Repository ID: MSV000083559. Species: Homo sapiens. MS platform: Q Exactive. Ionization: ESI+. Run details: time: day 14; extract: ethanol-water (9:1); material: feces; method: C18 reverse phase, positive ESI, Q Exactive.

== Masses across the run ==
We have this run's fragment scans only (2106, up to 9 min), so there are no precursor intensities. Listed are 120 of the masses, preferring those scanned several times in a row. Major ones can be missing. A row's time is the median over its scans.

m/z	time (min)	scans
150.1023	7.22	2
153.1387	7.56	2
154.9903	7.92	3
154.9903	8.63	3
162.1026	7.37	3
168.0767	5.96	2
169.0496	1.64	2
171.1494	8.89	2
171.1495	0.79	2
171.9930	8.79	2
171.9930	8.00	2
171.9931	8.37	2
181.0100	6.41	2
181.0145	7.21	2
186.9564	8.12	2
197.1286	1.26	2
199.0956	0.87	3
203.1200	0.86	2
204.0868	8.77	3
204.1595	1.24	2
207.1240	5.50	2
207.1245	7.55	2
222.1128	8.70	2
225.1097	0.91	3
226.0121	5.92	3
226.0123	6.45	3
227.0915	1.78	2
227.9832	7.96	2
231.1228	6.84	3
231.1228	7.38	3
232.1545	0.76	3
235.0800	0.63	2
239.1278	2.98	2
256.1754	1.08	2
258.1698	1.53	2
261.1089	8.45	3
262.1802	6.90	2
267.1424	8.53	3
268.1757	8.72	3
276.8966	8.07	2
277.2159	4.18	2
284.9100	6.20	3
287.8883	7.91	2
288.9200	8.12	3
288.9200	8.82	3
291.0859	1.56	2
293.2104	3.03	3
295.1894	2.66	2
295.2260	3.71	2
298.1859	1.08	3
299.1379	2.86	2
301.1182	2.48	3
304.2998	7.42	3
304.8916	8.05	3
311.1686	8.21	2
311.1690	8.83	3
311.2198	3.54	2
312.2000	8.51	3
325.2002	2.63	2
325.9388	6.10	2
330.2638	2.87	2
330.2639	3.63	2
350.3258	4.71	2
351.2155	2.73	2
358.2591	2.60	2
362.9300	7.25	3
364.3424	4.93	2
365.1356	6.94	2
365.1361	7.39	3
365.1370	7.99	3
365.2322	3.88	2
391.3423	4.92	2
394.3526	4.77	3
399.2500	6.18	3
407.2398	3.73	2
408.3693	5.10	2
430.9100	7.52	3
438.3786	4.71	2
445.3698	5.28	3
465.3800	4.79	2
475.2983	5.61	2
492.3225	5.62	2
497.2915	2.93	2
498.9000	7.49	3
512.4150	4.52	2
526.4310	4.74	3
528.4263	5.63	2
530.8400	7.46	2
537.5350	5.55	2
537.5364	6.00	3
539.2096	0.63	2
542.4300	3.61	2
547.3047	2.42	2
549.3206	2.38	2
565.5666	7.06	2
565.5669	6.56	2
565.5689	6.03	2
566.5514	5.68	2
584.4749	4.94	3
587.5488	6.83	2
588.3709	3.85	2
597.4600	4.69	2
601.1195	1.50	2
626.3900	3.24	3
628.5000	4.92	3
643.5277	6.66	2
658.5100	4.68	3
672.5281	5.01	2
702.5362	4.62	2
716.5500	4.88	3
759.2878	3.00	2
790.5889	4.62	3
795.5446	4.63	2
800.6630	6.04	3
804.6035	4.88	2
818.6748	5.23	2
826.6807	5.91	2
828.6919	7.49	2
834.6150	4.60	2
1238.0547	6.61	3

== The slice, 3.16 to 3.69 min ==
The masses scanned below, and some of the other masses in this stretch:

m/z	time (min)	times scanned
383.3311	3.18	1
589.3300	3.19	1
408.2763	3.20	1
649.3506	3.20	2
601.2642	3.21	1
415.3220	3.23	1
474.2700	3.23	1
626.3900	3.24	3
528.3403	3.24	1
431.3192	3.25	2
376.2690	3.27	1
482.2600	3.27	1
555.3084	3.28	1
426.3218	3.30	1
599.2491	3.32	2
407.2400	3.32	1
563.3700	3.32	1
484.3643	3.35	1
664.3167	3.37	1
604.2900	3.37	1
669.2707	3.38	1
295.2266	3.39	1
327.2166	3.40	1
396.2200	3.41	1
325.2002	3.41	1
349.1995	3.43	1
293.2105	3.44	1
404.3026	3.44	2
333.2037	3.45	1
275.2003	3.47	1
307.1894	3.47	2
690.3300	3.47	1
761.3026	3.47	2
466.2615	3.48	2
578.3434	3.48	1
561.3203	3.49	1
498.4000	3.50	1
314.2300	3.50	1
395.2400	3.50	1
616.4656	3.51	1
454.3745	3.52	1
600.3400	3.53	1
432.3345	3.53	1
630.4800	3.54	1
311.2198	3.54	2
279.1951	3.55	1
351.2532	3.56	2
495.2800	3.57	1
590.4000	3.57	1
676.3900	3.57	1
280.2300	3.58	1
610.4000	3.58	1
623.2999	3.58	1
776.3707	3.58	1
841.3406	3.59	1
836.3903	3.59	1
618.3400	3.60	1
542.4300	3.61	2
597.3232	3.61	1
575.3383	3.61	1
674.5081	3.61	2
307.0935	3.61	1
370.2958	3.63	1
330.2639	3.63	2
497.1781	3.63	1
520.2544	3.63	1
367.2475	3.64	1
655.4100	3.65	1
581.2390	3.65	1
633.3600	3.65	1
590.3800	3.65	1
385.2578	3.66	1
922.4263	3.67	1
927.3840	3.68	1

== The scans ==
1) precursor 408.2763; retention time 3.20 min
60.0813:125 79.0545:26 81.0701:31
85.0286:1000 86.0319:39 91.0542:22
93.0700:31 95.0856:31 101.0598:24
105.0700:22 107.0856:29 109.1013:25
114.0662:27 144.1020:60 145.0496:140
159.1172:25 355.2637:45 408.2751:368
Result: [M+H]+ of CAR 16:4;O, C23H37NO5 (rule-based lipid annotation).
Peak assignments: 408.2751 = precursor | 145.0496 = C6H9O4+ | 144.1020 = C7H14NO2+ | 85.0286 = C4H5O2+ | 60.0813 = C3H10N+

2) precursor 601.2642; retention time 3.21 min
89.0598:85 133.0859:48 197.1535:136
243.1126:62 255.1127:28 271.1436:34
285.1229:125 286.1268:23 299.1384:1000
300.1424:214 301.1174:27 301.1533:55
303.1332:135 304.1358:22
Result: The ion is C33H37N4O7+. Likely class: Tetrapyrroles and derivatives.
Peak assignments: 303.1332 = C16H19N2O4+ | 301.1533 = C17H21N2O3+ | 299.1384 = C17H19N2O3+ | 285.1229 = C16H17N2O3+ | 243.1126 = C14H15N2O2+ | 197.1535 = C12H21O2+

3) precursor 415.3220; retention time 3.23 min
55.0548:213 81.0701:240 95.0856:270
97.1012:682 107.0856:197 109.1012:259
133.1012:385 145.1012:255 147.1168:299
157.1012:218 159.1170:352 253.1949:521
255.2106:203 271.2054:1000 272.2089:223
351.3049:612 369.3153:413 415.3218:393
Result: The ion is C27H43O3+.
Peak assignments: 415.3218 = precursor | 369.3153 = C26H41O+ loss of CH2O2 | 351.3049 = C26H39+ loss of CH2O2 + H2O | 271.2054 = C19H27O+ | 255.2106 = C19H27+ | 253.1949 = C19H25+ | 159.1170 = C12H15+ | 157.1012 = C12H13+ | 147.1168 = C11H15+ | 145.1012 = C11H13+ | 133.1012 = C10H13+ | 109.1012 = C8H13+ | 107.0856 = C8H11+ | 97.1012 = C7H13+ | 95.0856 = C7H11+ | 81.0701 = C6H9+ | 55.0548 = C4H7+

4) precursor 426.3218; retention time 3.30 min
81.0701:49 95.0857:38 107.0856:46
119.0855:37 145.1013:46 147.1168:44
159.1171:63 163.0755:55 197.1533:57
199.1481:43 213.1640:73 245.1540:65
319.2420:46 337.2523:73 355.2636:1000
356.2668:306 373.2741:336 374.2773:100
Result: cholic acid, C24H40O5, [M+NH4]+, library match (level 2). SMILES CC(CCC(=O)O)C1CCC2C3C(O)CC4CC(O)CCC4(C)C3CC(O)C12C Isomers are not excluded.
Peak assignments: 373.2741 = C24H37O3+ loss of 2 H2O + NH3 | 355.2636 = C24H35O2+ | 337.2523 = C24H33O+ | 213.1640 = C16H21+ | 199.1481 = C15H19+ | 159.1171 = C12H15+ | 147.1168 = C11H15+ | 145.1013 = C11H13+ | 119.0855 = C9H11+ | 107.0856 = C8H11+ | 95.0857 = C7H11+ | 81.0701 = C6H9+

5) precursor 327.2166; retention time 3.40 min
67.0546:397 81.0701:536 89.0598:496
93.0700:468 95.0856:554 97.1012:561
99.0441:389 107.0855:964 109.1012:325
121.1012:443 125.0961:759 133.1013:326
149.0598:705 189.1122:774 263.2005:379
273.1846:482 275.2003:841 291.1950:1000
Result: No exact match. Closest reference: FA 18:2;O3 ([M+H-2H2O]+ 293.2111), shifted by +34.0055 (+H2O2). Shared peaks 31, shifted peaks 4. Ion formula C18H31O5+. The scaffold is a hypothesis.
Peak assignments: 291.1950 = C18H27O3+ loss of 2 H2O | 273.1846 = C18H25O2+ loss of 3 H2O | 263.2005 = C17H27O2+ loss of CH2O2 + H2O | 189.1122 = C9H17O4+ | 133.1013 = C10H13+ | 125.0961 = C8H13O+ | 121.1012 = C9H13+ | 109.1012 = C8H13+ | 107.0855 = C8H11+ | 97.1012 = C7H13+ | 95.0856 = C7H11+ | 93.0700 = C7H9+ | 81.0701 = C6H9+ | 67.0546 = C5H7+

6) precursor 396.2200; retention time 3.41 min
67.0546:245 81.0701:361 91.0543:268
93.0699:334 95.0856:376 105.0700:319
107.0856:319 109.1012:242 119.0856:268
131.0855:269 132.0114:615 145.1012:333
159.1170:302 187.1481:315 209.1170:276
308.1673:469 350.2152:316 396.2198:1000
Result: Likely formula C21H33NO4S ([M+H]+, ion C21H34NO4S+).
Peak assignments: 396.2198 = precursor | 350.2152 = C20H32NO2S+ loss of CH2O2 | 308.1673 = C17H26NO2S+ loss of C4H8O2 | 209.1170 = C12H17O3+ | 187.1481 = C14H19+ | 159.1170 = C12H15+ | 145.1012 = C11H13+ | 132.0114 = C4H6NO2S+ | 131.0855 = C10H11+ | 119.0856 = C9H11+ | 109.1012 = C8H13+ | 107.0856 = C8H11+ | 105.0700 = C8H9+ | 95.0856 = C7H11+ | 93.0699 = C7H9+ | 91.0543 = C7H7+ | 81.0701 = C6H9+ | 67.0546 = C5H7+

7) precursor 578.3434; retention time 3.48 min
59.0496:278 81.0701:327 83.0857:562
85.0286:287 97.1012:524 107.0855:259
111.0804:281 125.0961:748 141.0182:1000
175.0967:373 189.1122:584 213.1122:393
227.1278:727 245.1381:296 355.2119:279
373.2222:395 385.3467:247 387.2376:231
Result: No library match. Formula candidates: C28H53NO9P+ 0.23. Low-mass fragments fit 107.0855 C8H11+, 97.1012 C7H13+, 85.0286 C4H5O2+, 83.0857 C6H11+, 81.0701 C6H9+, 59.0496 C3H7O+.

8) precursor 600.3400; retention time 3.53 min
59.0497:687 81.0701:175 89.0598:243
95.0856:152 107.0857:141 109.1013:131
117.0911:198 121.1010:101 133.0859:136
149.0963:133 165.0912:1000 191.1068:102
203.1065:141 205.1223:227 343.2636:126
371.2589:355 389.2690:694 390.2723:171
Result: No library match. No formula scored well. Low-mass fragments fit 121.1010 C9H13+, 109.1013 C8H13+, 107.0857 C8H11+, 95.0856 C7H11+, 89.0598 C4H9O2+, 81.0701 C6H9+, 59.0497 C3H7O+.

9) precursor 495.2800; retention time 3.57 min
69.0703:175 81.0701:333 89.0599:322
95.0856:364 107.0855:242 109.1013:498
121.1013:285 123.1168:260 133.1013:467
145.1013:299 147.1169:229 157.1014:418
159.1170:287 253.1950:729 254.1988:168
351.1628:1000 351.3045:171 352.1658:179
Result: C27H43O6S+ fits the precursor's mass; [M+H]+ of C27H42O6S. Structure not assigned.
Peak assignments: 351.3045 = C26H39+ | 351.1628 = C19H27O4S+ | 253.1950 = C19H25+ | 159.1170 = C12H15+ | 157.1014 = C12H13+ | 147.1169 = C11H15+ | 145.1013 = C11H13+ | 133.1013 = C10H13+ | 123.1168 = C9H15+ | 121.1013 = C9H13+ | 109.1013 = C8H13+ | 107.0855 = C8H11+ | 95.0856 = C7H11+ | 81.0701 = C6H9+ | 69.0703 = C5H9+

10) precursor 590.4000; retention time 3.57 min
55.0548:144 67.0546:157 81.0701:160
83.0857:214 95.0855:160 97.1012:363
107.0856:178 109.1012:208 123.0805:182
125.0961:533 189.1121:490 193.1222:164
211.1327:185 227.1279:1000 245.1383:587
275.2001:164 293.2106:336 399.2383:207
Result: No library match. Formula candidates: C29H56N3O9+ 0.12. Low-mass fragments fit 109.1012 C8H13+, 107.0856 C8H11+, 97.1012 C7H13+, 95.0855 C7H11+, 83.0857 C6H11+, 81.0701 C6H9+, 67.0546 C5H7+, 55.0548 C4H7+.

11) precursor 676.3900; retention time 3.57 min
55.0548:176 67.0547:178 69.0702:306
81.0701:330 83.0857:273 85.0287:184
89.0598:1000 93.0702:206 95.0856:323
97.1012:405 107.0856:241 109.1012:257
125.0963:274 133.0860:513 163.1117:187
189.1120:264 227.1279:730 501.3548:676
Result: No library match. Formula candidates: C33H58NO13+ 0.17. Low-mass fragments fit 109.1012 C8H13+, 107.0856 C8H11+, 97.1012 C7H13+, 95.0856 C7H11+, 93.0702 C7H9+, 89.0598 C4H9O2+, 85.0287 C4H5O2+, 83.0857 C6H11+, 81.0701 C6H9+, 69.0702 C5H9+, 67.0547 C5H7+, 55.0548 C4H7+.

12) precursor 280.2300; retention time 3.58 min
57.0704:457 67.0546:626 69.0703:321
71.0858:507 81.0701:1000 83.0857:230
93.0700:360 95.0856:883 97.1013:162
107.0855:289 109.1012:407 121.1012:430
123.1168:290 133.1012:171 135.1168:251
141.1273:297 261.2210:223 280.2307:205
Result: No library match. No formula scored well. Low-mass fragments fit 71.0858 C5H11+, 69.0703 C5H9+, 67.0546 C5H7+, 57.0704 C4H9+.

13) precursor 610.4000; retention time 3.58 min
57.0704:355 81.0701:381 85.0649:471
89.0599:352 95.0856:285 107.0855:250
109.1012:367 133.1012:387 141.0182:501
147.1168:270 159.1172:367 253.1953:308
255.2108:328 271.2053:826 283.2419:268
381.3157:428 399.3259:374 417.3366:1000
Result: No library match. No formula scored well. Low-mass fragments fit 159.1172 C12H15+, 147.1168 C11H15+, 133.1012 C10H13+, 109.1012 C8H13+, 107.0855 C8H11+, 95.0856 C7H11+, 89.0599 C4H9O2+, 81.0701 C6H9+, 57.0704 C4H9+.

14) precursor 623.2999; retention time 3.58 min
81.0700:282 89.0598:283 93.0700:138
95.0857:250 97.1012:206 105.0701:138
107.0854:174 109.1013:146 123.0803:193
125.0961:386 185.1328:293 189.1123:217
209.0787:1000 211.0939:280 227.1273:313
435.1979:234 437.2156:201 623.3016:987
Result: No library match. No formula scored well. Low-mass fragments fit 109.1013 C8H13+, 107.0854 C8H11+, 105.0701 C8H9+, 97.1012 C7H13+, 95.0857 C7H11+, 93.0700 C7H9+, 89.0598 C4H9O2+, 81.0700 C6H9+.

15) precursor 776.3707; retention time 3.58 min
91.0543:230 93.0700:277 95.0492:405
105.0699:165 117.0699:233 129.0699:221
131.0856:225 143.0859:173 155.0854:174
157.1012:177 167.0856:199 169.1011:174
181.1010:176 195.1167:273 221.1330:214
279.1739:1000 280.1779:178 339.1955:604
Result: Likely formula C36H54O17 ([M+NH4]+, ion C36H58NO17+).
Peak assignments: 339.1955 = C22H27O3+ | 279.1739 = C20H23O+ | 221.1330 = C17H17+ | 195.1167 = C15H15+ | 181.1010 = C14H13+ | 169.1011 = C13H13+ | 167.0856 = C13H11+ | 157.1012 = C12H13+ | 155.0854 = C12H11+ | 143.0859 = C11H11+ | 131.0856 = C10H11+ | 129.0699 = C10H9+ | 117.0699 = C9H9+ | 105.0699 = C8H9+ | 95.0492 = C6H7O+ | 93.0700 = C7H9+ | 91.0543 = C7H7+

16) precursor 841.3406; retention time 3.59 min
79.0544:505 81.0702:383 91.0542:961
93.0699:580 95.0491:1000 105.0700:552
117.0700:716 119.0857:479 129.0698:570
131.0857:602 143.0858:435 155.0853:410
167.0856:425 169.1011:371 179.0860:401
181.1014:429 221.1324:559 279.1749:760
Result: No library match. No formula scored well. Low-mass fragments fit 169.1011 C13H13+, 155.0853 C12H11+, 143.0858 C11H11+, 131.0857 C10H11+, 129.0698 C10H9+, 119.0857 C9H11+, 117.0700 C9H9+, 105.0700 C8H9+, 93.0699 C7H9+, 91.0542 C7H7+, 81.0702 C6H9+, 79.0544 C6H7+.

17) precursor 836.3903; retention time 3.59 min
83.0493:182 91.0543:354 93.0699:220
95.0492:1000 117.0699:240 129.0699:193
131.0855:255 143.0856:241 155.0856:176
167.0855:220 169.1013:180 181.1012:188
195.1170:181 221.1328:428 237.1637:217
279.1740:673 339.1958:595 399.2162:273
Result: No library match. No formula scored well. Low-mass fragments fit 169.1013 C13H13+, 155.0856 C12H11+, 143.0856 C11H11+, 131.0855 C10H11+, 129.0699 C10H9+, 117.0699 C9H9+, 93.0699 C7H9+, 91.0543 C7H7+.

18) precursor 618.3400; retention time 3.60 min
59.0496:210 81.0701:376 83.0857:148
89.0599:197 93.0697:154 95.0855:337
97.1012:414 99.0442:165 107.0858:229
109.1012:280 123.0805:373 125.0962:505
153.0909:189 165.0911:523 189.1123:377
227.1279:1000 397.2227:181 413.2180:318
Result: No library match. Formula candidates: C30H53NO10P+ 0.22. Low-mass fragments fit 109.1012 C8H13+, 107.0858 C8H11+, 97.1012 C7H13+, 95.0855 C7H11+, 93.0697 C7H9+, 89.0599 C4H9O2+, 83.0857 C6H11+, 81.0701 C6H9+, 59.0496 C3H7O+.

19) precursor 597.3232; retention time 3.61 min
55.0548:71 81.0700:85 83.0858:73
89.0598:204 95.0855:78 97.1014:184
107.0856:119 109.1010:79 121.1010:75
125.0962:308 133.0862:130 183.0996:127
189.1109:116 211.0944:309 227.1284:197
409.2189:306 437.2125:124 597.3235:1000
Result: Ion formula probably C29H50NaO11+.
Peak assignments: 597.3235 = precursor | 437.2125 = C21H34NaO8+ | 409.2189 = C20H34NaO7+ | 227.1284 = C12H19O4+ | 211.0944 = C9H16NaO4+ | 189.1109 = C9H17O4+ | 183.0996 = C8H16NaO3+ | 133.0862 = C6H13O3+ | 125.0962 = C8H13O+ | 121.1010 = C9H13+ | 109.1010 = C8H13+ | 107.0856 = C8H11+ | 97.1014 = C7H13+ | 95.0855 = C7H11+ | 89.0598 = C4H9O2+ | 83.0858 = C6H11+ | 81.0700 = C6H9+ | 55.0548 = C4H7+

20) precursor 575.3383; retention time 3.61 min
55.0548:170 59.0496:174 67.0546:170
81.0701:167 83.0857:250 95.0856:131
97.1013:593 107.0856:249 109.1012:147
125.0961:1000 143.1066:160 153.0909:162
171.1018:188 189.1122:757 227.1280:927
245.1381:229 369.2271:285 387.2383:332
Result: Ion formula probably C29H51O11+.
Peak assignments: 387.2383 = C20H35O7+ | 369.2271 = C20H33O6+ | 245.1381 = C12H21O5+ | 227.1280 = C12H19O4+ | 189.1122 = C9H17O4+ | 171.1018 = C9H15O3+ | 153.0909 = C9H13O2+ | 143.1066 = C8H15O2+ | 125.0961 = C8H13O+ | 109.1012 = C8H13+ | 107.0856 = C8H11+ | 97.1013 = C7H13+ | 95.0856 = C7H11+ | 83.0857 = C6H11+ | 81.0701 = C6H9+ | 67.0546 = C5H7+ | 59.0496 = C3H7O+ | 55.0548 = C4H7+

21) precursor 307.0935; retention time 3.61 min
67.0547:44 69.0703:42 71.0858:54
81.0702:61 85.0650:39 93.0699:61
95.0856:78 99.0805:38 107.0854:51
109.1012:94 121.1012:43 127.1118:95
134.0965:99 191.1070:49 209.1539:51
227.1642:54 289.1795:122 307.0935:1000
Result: Likely formula C17H16O4 ([M+Na]+, ion C17H16NaO4+).
Peak assignments: 307.0935 = precursor | 121.1012 = C9H13+ | 107.0854 = C8H11+ | 99.0805 = C6H11O+ | 95.0856 = C7H11+ | 93.0699 = C7H9+ | 85.0650 = C5H9O+ | 81.0702 = C6H9+ | 71.0858 = C5H11+ | 69.0703 = C5H9+ | 67.0547 = C5H7+

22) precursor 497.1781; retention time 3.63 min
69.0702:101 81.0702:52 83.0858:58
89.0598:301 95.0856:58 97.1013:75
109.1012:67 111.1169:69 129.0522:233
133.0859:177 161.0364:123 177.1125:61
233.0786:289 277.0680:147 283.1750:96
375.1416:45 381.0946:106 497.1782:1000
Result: Likely formula C25H30O9 ([M+Na]+, ion C25H30NaO9+). A better scan would help confirm this.
Peak assignments: 497.1782 = precursor | 381.0946 = C19H18NaO7+ | 277.0680 = C12H14NaO6+ | 233.0786 = C11H14NaO4+ | 177.1125 = C8H17O4+ | 133.0859 = C6H13O3+ | 129.0522 = C4H10NaO3+ | 111.1169 = C8H15+ | 109.1012 = C8H13+ | 97.1013 = C7H13+ | 95.0856 = C7H11+ | 89.0598 = C4H9O2+ | 83.0858 = C6H11+ | 81.0702 = C6H9+ | 69.0702 = C5H9+

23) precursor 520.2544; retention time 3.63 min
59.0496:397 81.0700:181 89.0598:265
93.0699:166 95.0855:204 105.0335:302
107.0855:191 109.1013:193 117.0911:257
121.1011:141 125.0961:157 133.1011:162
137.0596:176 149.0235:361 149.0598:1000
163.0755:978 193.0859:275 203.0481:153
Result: Ion formula probably C27H38NO9+.
Peak assignments: 193.0859 = C11H13O3+ | 163.0755 = C10H11O2+ | 149.0598 = C9H9O2+ | 149.0235 = C8H5O3+ | 137.0596 = C8H9O2+ | 133.1011 = C10H13+ | 125.0961 = C8H13O+ | 121.1011 = C9H13+ | 117.0911 = C6H13O2+ | 109.1013 = C8H13+ | 107.0855 = C8H11+ | 105.0335 = C7H5O+ | 95.0855 = C7H11+ | 93.0699 = C7H9+ | 89.0598 = C4H9O2+ | 81.0700 = C6H9+ | 59.0496 = C3H7O+

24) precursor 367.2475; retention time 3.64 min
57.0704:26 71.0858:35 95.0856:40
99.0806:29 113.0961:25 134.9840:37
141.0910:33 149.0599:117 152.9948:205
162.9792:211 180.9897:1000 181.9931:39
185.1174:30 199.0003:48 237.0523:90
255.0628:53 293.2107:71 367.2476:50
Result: Ion formula probably C21H35O5+. A better scan would help confirm this. Much of the strong signal is not assigned to this ion.

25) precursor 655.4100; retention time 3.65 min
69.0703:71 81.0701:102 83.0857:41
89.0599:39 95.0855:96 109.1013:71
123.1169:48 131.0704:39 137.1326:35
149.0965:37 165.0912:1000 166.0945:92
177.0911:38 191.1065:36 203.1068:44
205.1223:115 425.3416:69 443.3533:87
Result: Likely formula C35H58O11 ([M+H]+, ion C35H59O11+).
Possible structures for C35H58O11 [M+H]+ (probability): Cc1c(C)c2c(c(C)c1OC1OC(C(=O)O)C(O)C(O)C1O)CCC(C)(CCCC(C)CCCC(C)(O)CCC(O)C(C)(C)O)O2 (in silico): 0.12 | Cc1c(C)c2c(c(C)c1O)CCC(C)(CCCC(C)CCCC(C)(O)CCC(O)C(C)(C)OC1OC(C(=O)O)C(O)C(O)C1O)O2 (in silico): 0.04 | something else: 0.84
Peak assignments: 443.3533 = C29H47O3+ | 425.3416 = C29H45O2+ | 205.1223 = C13H17O2+ | 203.1068 = C13H15O2+ | 165.0912 = C10H13O2+ | 123.1169 = C9H15+ | 109.1013 = C8H13+ | 95.0855 = C7H11+ | 83.0857 = C6H11+ | 81.0701 = C6H9+ | 69.0703 = C5H9+

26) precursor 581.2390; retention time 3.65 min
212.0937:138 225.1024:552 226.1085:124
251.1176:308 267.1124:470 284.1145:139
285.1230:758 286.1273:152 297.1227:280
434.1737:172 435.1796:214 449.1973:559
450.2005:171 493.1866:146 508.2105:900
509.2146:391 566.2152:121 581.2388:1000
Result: The ion is C33H33N4O6+.
Peak assignments: 581.2388 = precursor | 566.2152 = C32H30N4O6+• | 508.2105 = C32H30NO5+ loss of CH3N3O | 493.1866 = C29H25N4O4+ loss of C4H8O2 | 449.1973 = C28H25N4O2+ | 297.1227 = C17H17N2O3+ | 285.1230 = C16H17N2O3+ | 284.1145 = C13H18NO6+ | 267.1124 = C16H15N2O2+ | 251.1176 = C16H15N2O+ | 225.1024 = C14H13N2O+ | 212.0937 = C13H12N2O+•

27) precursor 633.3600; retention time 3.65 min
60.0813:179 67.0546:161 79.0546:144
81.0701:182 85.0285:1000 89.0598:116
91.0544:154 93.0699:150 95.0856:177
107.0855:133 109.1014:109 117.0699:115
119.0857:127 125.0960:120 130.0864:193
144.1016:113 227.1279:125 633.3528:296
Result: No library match. No formula scored well. Low-mass fragments fit 119.0857 C9H11+, 117.0699 C9H9+, 109.1014 C8H13+, 107.0855 C8H11+, 95.0856 C7H11+, 93.0699 C7H9+, 91.0544 C7H7+, 89.0598 C4H9O2+, 85.0285 C4H5O2+, 81.0701 C6H9+, 79.0546 C6H7+, 67.0546 C5H7+, 60.0813 C3H10N+.

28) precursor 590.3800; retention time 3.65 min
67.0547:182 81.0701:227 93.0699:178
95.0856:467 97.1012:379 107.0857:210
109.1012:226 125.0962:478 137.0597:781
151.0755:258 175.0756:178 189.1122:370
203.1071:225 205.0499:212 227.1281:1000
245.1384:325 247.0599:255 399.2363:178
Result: Ion formula probably C30H54NO10+. The selected precursor is its M+2 isotope peak.

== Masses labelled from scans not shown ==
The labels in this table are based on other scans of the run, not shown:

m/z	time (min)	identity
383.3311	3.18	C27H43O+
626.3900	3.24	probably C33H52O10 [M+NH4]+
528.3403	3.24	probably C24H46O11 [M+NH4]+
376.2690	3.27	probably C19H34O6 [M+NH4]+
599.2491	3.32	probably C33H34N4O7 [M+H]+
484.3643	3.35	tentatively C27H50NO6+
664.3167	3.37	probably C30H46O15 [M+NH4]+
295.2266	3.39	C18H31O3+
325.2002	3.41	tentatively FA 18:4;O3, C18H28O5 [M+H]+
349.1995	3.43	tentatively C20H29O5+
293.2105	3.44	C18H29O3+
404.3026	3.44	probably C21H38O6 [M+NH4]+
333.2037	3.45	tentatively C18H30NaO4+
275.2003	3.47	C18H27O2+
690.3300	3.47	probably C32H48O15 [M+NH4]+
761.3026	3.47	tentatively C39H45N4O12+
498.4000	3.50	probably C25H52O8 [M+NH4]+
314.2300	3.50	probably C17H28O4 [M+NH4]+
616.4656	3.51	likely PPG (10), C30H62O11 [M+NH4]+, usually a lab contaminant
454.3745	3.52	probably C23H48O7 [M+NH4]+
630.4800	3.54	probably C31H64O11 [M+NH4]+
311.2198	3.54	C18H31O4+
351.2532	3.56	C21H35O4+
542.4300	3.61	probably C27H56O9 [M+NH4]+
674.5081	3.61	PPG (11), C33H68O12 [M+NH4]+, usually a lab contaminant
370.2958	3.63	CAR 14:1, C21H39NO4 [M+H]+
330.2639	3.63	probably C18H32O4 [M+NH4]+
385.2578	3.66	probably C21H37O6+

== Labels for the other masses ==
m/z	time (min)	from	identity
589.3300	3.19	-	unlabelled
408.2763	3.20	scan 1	CAR 16:4;O, C23H37NO5 [M+H]+
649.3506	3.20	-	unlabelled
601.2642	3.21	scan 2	C33H37N4O7+
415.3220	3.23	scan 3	C27H43O3+
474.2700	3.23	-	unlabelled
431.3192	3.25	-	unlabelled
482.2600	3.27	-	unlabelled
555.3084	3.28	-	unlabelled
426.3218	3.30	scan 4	putatively cholic acid, C24H40O5 [M+NH4]+
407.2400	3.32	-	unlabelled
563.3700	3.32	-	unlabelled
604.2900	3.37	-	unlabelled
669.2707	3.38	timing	probably [M+Na]+ of the molecule that gives 664.3167 (C30H46O15)
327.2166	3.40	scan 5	C18H31O5+
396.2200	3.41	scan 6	probably C21H33NO4S [M+H]+
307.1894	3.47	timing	probably [M+H-H2O]+ of the molecule that gives 325.2002 (tentatively FA 18:4;O3)
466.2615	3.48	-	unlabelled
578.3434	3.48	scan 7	unlabelled
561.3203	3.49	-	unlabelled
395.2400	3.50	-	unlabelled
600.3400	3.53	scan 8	unlabelled
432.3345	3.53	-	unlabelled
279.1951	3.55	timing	probably [M+H-H2O]+ of the molecule that gives 314.2300 (C17H28O4)
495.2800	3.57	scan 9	probably C27H42O6S [M+H]+
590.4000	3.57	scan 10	unlabelled
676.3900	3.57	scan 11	unlabelled
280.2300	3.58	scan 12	unlabelled
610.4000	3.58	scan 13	unlabelled
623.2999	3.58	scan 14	unlabelled
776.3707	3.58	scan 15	probably C36H54O17 [M+NH4]+
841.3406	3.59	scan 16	unlabelled
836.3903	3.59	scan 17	unlabelled
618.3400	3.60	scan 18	unlabelled
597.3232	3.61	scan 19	tentatively C29H50NaO11+
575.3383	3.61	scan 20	tentatively C29H51O11+
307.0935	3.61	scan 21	probably C17H16O4 [M+Na]+
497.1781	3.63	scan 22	probably C25H30O9 [M+Na]+
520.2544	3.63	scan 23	tentatively C27H38NO9+
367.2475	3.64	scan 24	tentatively C21H35O5+ (the spectrum may be mixed)
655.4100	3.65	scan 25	probably C35H58O11 [M+H]+
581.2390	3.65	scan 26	C33H33N4O6+
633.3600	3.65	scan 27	unlabelled
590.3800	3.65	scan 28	perhaps an isotope peak of C30H54NO10+
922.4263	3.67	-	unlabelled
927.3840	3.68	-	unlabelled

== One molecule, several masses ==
- At 3.37 min, 2 masses probably come from one molecule, C30H46O15: 664.3167 [M+NH4]+ and 669.2707 [M+Na]+.
- At 3.41 min, 2 masses probably come from one molecule, tentatively FA 18:4;O3 (C18H28O5): 325.2002 [M+H]+ and 307.1894 [M+H-H2O]+.
- At 3.50 min, 2 masses probably come from one molecule, C17H28O4: 314.2300 [M+NH4]+ and 279.1951 [M+H-H2O]+.